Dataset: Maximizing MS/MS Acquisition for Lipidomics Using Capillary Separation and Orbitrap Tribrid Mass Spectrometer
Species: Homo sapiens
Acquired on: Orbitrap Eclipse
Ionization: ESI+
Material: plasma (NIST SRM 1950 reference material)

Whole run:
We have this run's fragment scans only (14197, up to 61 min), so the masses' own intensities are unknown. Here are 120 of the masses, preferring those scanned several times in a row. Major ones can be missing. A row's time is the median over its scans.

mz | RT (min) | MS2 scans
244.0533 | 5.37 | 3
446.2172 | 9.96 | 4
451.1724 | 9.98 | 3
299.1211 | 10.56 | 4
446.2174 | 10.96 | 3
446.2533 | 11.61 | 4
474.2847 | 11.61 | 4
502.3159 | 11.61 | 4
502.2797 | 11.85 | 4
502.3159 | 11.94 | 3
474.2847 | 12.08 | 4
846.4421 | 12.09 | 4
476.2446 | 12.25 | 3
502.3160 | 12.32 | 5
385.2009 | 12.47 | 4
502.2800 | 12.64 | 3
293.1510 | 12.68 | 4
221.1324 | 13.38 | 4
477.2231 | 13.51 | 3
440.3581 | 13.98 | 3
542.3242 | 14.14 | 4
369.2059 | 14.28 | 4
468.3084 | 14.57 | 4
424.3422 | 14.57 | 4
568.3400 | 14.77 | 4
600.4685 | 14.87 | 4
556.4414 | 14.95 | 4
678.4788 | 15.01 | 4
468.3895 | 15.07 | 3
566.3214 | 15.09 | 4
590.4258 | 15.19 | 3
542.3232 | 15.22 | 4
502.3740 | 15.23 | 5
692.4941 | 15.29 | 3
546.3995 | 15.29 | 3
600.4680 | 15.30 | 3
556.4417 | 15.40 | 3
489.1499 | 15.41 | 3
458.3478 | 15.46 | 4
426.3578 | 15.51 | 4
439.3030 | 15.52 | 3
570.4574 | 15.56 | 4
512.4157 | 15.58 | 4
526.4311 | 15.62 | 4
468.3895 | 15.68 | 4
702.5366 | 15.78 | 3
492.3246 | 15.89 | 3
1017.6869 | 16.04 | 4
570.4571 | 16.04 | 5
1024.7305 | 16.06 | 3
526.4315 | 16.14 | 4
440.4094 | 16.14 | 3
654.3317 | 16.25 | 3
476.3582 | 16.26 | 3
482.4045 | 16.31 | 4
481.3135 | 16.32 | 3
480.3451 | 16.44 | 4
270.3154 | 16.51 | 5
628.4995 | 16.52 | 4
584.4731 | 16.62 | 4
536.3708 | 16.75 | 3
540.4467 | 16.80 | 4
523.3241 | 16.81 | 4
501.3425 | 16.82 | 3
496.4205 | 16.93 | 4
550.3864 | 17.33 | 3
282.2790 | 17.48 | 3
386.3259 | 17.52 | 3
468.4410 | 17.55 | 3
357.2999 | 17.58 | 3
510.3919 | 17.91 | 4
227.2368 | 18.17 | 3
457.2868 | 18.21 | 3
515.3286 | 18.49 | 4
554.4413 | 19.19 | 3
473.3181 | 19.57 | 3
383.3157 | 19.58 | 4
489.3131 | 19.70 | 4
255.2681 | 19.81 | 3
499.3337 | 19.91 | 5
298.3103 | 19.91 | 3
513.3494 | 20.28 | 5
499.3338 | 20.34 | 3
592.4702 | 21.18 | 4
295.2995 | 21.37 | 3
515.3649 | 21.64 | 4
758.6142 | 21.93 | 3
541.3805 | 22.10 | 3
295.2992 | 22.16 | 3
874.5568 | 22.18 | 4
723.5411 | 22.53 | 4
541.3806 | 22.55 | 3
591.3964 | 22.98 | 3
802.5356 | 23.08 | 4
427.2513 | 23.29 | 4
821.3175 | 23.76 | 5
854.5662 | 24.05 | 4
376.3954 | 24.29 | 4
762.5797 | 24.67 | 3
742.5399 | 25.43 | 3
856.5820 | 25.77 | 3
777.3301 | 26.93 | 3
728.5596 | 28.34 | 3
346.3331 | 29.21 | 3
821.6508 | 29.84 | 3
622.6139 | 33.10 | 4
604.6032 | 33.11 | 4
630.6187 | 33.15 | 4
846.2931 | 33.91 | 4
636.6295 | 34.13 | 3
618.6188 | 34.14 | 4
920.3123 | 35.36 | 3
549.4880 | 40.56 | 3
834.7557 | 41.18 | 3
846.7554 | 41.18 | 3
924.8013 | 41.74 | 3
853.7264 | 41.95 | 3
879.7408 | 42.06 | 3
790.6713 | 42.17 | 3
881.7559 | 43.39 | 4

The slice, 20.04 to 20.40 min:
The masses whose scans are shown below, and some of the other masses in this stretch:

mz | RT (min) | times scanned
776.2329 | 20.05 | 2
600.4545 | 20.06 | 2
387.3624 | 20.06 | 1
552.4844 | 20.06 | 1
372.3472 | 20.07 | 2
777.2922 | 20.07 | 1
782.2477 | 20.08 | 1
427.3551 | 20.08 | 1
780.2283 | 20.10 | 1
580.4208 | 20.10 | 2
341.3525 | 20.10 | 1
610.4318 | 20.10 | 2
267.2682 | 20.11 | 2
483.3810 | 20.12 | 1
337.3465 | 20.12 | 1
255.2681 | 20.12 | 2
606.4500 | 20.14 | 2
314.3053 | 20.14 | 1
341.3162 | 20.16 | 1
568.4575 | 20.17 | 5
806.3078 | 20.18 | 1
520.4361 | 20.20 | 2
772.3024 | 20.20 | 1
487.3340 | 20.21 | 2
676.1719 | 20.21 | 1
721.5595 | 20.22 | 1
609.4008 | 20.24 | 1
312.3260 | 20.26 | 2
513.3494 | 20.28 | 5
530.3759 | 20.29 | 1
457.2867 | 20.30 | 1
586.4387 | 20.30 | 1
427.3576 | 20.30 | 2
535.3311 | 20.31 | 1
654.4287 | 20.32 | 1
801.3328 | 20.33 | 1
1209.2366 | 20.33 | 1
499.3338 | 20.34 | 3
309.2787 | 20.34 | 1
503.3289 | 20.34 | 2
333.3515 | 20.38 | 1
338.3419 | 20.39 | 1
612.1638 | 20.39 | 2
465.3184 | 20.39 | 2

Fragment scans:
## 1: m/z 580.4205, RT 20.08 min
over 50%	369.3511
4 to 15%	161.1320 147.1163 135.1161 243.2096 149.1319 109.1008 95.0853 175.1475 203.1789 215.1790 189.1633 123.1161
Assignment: [M+NH4]+ of C33H54O7; a weak lead is Cholesterol glucosiduronate, CC(C)CCCC(C)C1CCC2C3CC=C4CC(OC5OC(C(=O)O)C(O)C(O)C5O)CCC4(C)C3CCC12C or something close to it. Estimated probability 0.52.
Peaks: 369.3511: C27H45+; 243.2096: C18H27+; 215.1790: C16H23+; 203.1789: C15H23+; 189.1633: C14H21+; 175.1475: C13H19+; 161.1320: C12H17+; 149.1319: C11H17+; 147.1163: C11H15+; 135.1161: C10H15+; 123.1161: C9H15+; 109.1008: C8H13+; 95.0853: C7H11+
Possible structures for C33H54O7 [M+NH4]+ (probability): Cholesterol glucosiduronate, CC(C)CCCC(C)C1CCC2C3CC=C4CC(OC5OC(C(=O)O)C(O)C(O)C5O)CCC4(C)C3CCC12C, p=0.26; not listed, p=0.74

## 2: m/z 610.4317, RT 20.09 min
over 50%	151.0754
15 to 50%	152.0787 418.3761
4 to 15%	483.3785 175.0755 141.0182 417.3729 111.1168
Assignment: Ion C34H60NO8+, likely [M+NH4]+ of C34H56O8; structure open. Estimated probability 0.94.
Peaks: 417.3729: C28H49O2+ (loss of C6H11NO6); 175.0755: C11H11O2+; 151.0754: C9H11O2+; 141.0182: C6H5O4+; 111.1168: C8H15+
Possible structures for C34H56O8 [M+NH4]+ (probability): Cc1c(OC2OC(C(=O)O)C(O)C(O)C2O)cc2c(c1C)OC(C)(CCCC(C)CCCC(C)CCCC(C)C)CC2 (in silico), p=0.11; not listed, p=0.89

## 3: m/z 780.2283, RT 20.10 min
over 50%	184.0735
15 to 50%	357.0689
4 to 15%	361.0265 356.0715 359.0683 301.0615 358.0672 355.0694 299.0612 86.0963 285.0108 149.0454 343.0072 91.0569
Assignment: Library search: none. No confident formula. Low-mass fragments fit 149.0454 C6H5N4O+, 86.0963 C5H12N+.

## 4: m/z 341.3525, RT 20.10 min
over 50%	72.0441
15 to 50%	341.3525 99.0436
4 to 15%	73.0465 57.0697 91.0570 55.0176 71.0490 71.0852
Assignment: Best ion formula, uncertain: C21H45N2O+. This spectrum alone may not be enough to confirm it. Estimated probability 0.58.
Peaks: 341.3525: C21H45N2O+ (precursor); 72.0441: C3H6NO+; 71.0852: C5H11+; 71.0490: C4H7O+; 57.0697: C4H9+; 55.0176: C3H3O+
Possible structures for C21H44N2O [M+H]+ (probability): N-[3-(dimethylamino)propyl]hexadecanamide, CCCCCCCCCCCCCCCC(=O)NCCCN(C)C, p=0.41; not listed, p=0.59

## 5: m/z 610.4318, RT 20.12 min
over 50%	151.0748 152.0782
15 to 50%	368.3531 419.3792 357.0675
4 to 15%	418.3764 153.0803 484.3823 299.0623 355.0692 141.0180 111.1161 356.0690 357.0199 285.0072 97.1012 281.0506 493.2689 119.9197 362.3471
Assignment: The ion is C34H60NO8+. A better scan would help confirm this.

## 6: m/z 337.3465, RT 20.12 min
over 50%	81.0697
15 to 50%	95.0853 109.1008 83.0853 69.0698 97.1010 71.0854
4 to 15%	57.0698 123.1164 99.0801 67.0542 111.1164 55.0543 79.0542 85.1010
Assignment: The ion is C23H45O+. Estimated probability 0.94.
Peaks: 123.1164: C9H15+; 111.1164: C8H15+; 109.1008: C8H13+; 99.0801: C6H11O+; 97.1010: C7H13+; 95.0853: C7H11+; 85.1010: C6H13+; 83.0853: C6H11+; 81.0697: C6H9+; 79.0542: C6H7+; 71.0854: C5H11+; 69.0698: C5H9+; 67.0542: C5H7+; 57.0698: C4H9+; 55.0543: C4H7+

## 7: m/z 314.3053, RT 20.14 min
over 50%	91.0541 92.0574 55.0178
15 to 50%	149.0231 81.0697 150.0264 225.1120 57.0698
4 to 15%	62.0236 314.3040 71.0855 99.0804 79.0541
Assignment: Ion C19H40NO2+, likely [M+H]+ of C19H39NO2; structure open. Estimated probability 0.84.
Peaks: 314.3040: C19H40NO2+ (precursor); 99.0804: C6H11O+; 91.0541: C7H7+; 81.0697: C6H9+; 79.0541: C6H7+; 71.0855: C5H11+; 62.0236: CH4NO2+; 57.0698: C4H9+; 55.0178: C3H3O+

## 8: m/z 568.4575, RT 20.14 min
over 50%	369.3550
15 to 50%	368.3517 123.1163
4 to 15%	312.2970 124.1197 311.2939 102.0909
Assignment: Best ion formula, uncertain: C33H62NO6+. A better scan would help confirm this.

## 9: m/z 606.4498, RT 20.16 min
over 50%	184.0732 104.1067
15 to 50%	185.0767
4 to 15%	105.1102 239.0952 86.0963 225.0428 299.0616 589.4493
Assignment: Fragments are those of a lysophosphatidylcholine. Mass fits LPC 24:1, C32H64NO7P, as [M+H]+. The chain is known only by its carbons and double bonds.
Peaks: 184.0732: C5H15NO4P+; 104.1067: C5H14NO+; 86.0963: C5H12N+

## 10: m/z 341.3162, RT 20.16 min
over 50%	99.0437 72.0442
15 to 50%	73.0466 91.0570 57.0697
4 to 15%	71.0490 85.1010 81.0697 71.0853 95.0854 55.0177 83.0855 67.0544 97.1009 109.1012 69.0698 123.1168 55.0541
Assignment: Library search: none. No confident formula. Low-mass fragments fit 109.1012 C8H13+, 99.0437 C5H7O2+, 97.1009 C7H13+, 95.0854 C7H11+, 85.1010 C6H13+, 83.0855 C6H11+, 81.0697 C6H9+, 72.0442 C3H6NO+, 71.0853 C5H11+, 71.0490 C4H7O+, 67.0544 C5H7+, 57.0697 C4H9+, 55.0177 C3H3O+.

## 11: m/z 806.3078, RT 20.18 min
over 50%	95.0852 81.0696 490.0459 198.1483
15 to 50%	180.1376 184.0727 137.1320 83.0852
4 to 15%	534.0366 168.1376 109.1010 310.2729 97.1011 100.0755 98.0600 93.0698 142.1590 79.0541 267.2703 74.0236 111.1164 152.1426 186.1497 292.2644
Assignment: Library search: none. No confident formula. Low-mass fragments fit 168.1376 C10H18NO+, 142.1590 C9H20N+, 137.1320 C10H17+, 109.1010 C8H13+, 100.0755 C5H10NO+, 98.0600 C5H8NO+, 97.1011 C7H13+, 95.0852 C7H11+, 93.0698 C7H9+, 83.0852 C6H11+, 81.0696 C6H9+, 79.0541 C6H7+.

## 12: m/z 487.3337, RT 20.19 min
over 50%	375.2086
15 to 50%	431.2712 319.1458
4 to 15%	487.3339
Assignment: Ion C30H48O3P+, likely [M+H]+ of C30H47O3P; structure open. Estimated probability 0.98.
Peaks: 487.3339: C30H48O3P+ (precursor); 431.2712: C26H40O3P+ (loss of C4H8); 375.2086: C22H32O3P+ (loss of C8H16); 319.1458: C18H24O3P+ (loss of C12H24)
Possible structures for C30H47O3P [M+H]+ (probability): CCP(=O)(Oc1ccc(C(C)(C)C)cc1C(C)(C)C)Oc1ccc(C(C)(C)C)cc1C(C)(C)C (in silico), p=0.08; bis(2,4-ditert-butyl-6-methylphenyl) hydrogen phosphite, Cc1cc(C(C)(C)C)cc(C(C)(C)C)c1OP(O)Oc1c(C)cc(C(C)(C)C)cc1C(C)(C)C, p=0.06; bis(2,4-ditert-butylphenyl) ethyl phosphite, CCOP(Oc1ccc(C(C)(C)C)cc1C(C)(C)C)Oc1ccc(C(C)(C)C)cc1C(C)(C)C, p=0.04; bis(2,6-ditert-butyl-4-methylphenyl) hydrogen phosphite, Cc1cc(C(C)(C)C)c(OP(O)Oc2c(C(C)(C)C)cc(C)cc2C(C)(C)C)c(C(C)(C)C)c1, p=0.04; not listed, p=0.78

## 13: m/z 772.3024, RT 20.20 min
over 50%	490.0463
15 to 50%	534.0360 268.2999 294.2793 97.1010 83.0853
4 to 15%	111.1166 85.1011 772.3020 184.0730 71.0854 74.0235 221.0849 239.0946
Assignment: Best ion formula, uncertain: C35H50NO18+. A better scan would help confirm this. Estimated probability 0.77.
Peaks: 772.3020: C35H50NO18+ (precursor); 534.0360: C18H16NO18+; 490.0463: C17H16NO16+; 294.2793: C19H36NO+; 268.2999: C18H38N+; 111.1166: C8H15+; 97.1010: C7H13+; 85.1011: C6H13+; 83.0853: C6H11+; 71.0854: C5H11+

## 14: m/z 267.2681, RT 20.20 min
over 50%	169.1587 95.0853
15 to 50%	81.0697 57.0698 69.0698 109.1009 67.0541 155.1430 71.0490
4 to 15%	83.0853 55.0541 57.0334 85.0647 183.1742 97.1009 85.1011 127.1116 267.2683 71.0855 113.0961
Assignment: The ion is C18H35O+. Estimated probability 1.00. Class: Fatty Acyls.
Peaks: 267.2683: C18H35O+ (precursor); 183.1742: C12H23O+ (loss of C6H12); 169.1587: C11H21O+ (loss of C7H14); 155.1430: C10H19O+ (loss of C8H16); 127.1116: C8H15O+ (loss of C10H20); 113.0961: C7H13O+ (loss of C11H22); 109.1009: C8H13+ (loss of C10H22O); 97.1009: C7H13+ (loss of C11H22O); 95.0853: C7H11+ (loss of C11H24O); 85.1011: C6H13+ (loss of C12H22O); 85.0647: C5H9O+ (loss of C13H26); 83.0853: C6H11+ (loss of C12H24O); 81.0697: C6H9+ (loss of C12H26O); 71.0855: C5H11+ (loss of C13H24O); 71.0490: C4H7O+ (loss of C14H28); 69.0698: C5H9+ (loss of C13H26O); 67.0541: C5H7+; 57.0698: C4H9+; 57.0334: C3H5O+; 55.0541: C4H7+

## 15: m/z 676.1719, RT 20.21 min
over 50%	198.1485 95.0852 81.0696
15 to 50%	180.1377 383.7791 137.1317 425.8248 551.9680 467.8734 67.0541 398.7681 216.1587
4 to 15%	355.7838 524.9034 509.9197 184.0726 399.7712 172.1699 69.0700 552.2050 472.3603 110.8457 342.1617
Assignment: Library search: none. Candidate ion formulas, none certain: C27H34NO19+ 0.70. Assuming C27H34NO19+: peaks explained: 216.1587 C11H22NO3+, 198.1485 C11H20NO2+, 180.1377 C11H18NO+, 172.1699 C10H22NO+, 137.1317 C10H17+, 95.0852 C7H11+, 81.0696 C6H9+, 69.0700 C5H9+, 67.0541 C5H7+.

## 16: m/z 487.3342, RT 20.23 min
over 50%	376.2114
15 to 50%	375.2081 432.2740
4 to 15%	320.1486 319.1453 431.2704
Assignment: The ion is C30H48O3P+. A better scan would help confirm this. Much of the strong signal is not assigned to this ion.

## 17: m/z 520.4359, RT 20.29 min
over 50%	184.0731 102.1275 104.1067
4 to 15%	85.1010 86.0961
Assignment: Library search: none. Candidate ion formulas, none certain: C32H58NO4+ 0.89. Low-mass fragments fit 104.1067 C5H14NO+, 102.1275 C6H16N+, 86.0961 C5H12N+, 85.1010 C6H13+. Commonly read as 104.1067 (choline), though other structures fit.

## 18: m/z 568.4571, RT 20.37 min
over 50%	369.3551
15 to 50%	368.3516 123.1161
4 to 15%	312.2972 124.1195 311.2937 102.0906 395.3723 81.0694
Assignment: Best ion formula, uncertain: C33H62NO6+. A better scan would help confirm this.

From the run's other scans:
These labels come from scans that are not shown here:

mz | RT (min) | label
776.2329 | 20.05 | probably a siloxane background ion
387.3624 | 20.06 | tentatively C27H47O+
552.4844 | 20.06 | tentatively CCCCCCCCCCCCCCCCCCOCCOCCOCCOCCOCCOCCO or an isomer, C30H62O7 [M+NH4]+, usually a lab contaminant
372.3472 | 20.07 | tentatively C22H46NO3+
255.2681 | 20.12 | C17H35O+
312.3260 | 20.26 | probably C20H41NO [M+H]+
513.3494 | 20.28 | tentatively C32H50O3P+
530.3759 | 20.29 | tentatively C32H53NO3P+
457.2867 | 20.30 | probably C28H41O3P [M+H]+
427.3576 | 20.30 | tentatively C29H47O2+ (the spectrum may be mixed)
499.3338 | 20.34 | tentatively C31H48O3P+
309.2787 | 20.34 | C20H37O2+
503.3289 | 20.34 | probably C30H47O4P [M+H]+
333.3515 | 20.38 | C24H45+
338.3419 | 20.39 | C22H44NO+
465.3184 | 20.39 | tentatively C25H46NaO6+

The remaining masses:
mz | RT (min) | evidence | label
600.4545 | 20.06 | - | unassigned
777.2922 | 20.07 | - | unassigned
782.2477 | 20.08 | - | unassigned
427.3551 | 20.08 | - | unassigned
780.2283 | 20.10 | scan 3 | unassigned
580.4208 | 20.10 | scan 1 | tentatively Cholesterol glucosiduronate or an isomer, C33H54O7 [M+NH4]+
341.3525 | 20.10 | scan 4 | tentatively C21H45N2O+
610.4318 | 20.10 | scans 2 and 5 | probably C34H56O8 [M+NH4]+
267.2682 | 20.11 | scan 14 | C18H35O+
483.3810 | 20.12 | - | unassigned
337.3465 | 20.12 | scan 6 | C23H45O+
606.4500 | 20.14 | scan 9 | LPC 24:1, C32H64NO7P [M+H]+
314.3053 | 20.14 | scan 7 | probably C19H39NO2 [M+H]+
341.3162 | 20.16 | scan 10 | unassigned
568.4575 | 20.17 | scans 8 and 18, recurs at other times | tentatively C33H62NO6+ (perhaps background, or a peak's tail)
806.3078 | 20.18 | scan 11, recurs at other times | unassigned (perhaps background, or a peak's tail)
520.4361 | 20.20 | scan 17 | unassigned
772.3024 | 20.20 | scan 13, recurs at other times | tentatively C35H50NO18+ (perhaps background, or a peak's tail)
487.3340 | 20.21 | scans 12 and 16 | probably C30H47O3P [M+H]+
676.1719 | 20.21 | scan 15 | unassigned
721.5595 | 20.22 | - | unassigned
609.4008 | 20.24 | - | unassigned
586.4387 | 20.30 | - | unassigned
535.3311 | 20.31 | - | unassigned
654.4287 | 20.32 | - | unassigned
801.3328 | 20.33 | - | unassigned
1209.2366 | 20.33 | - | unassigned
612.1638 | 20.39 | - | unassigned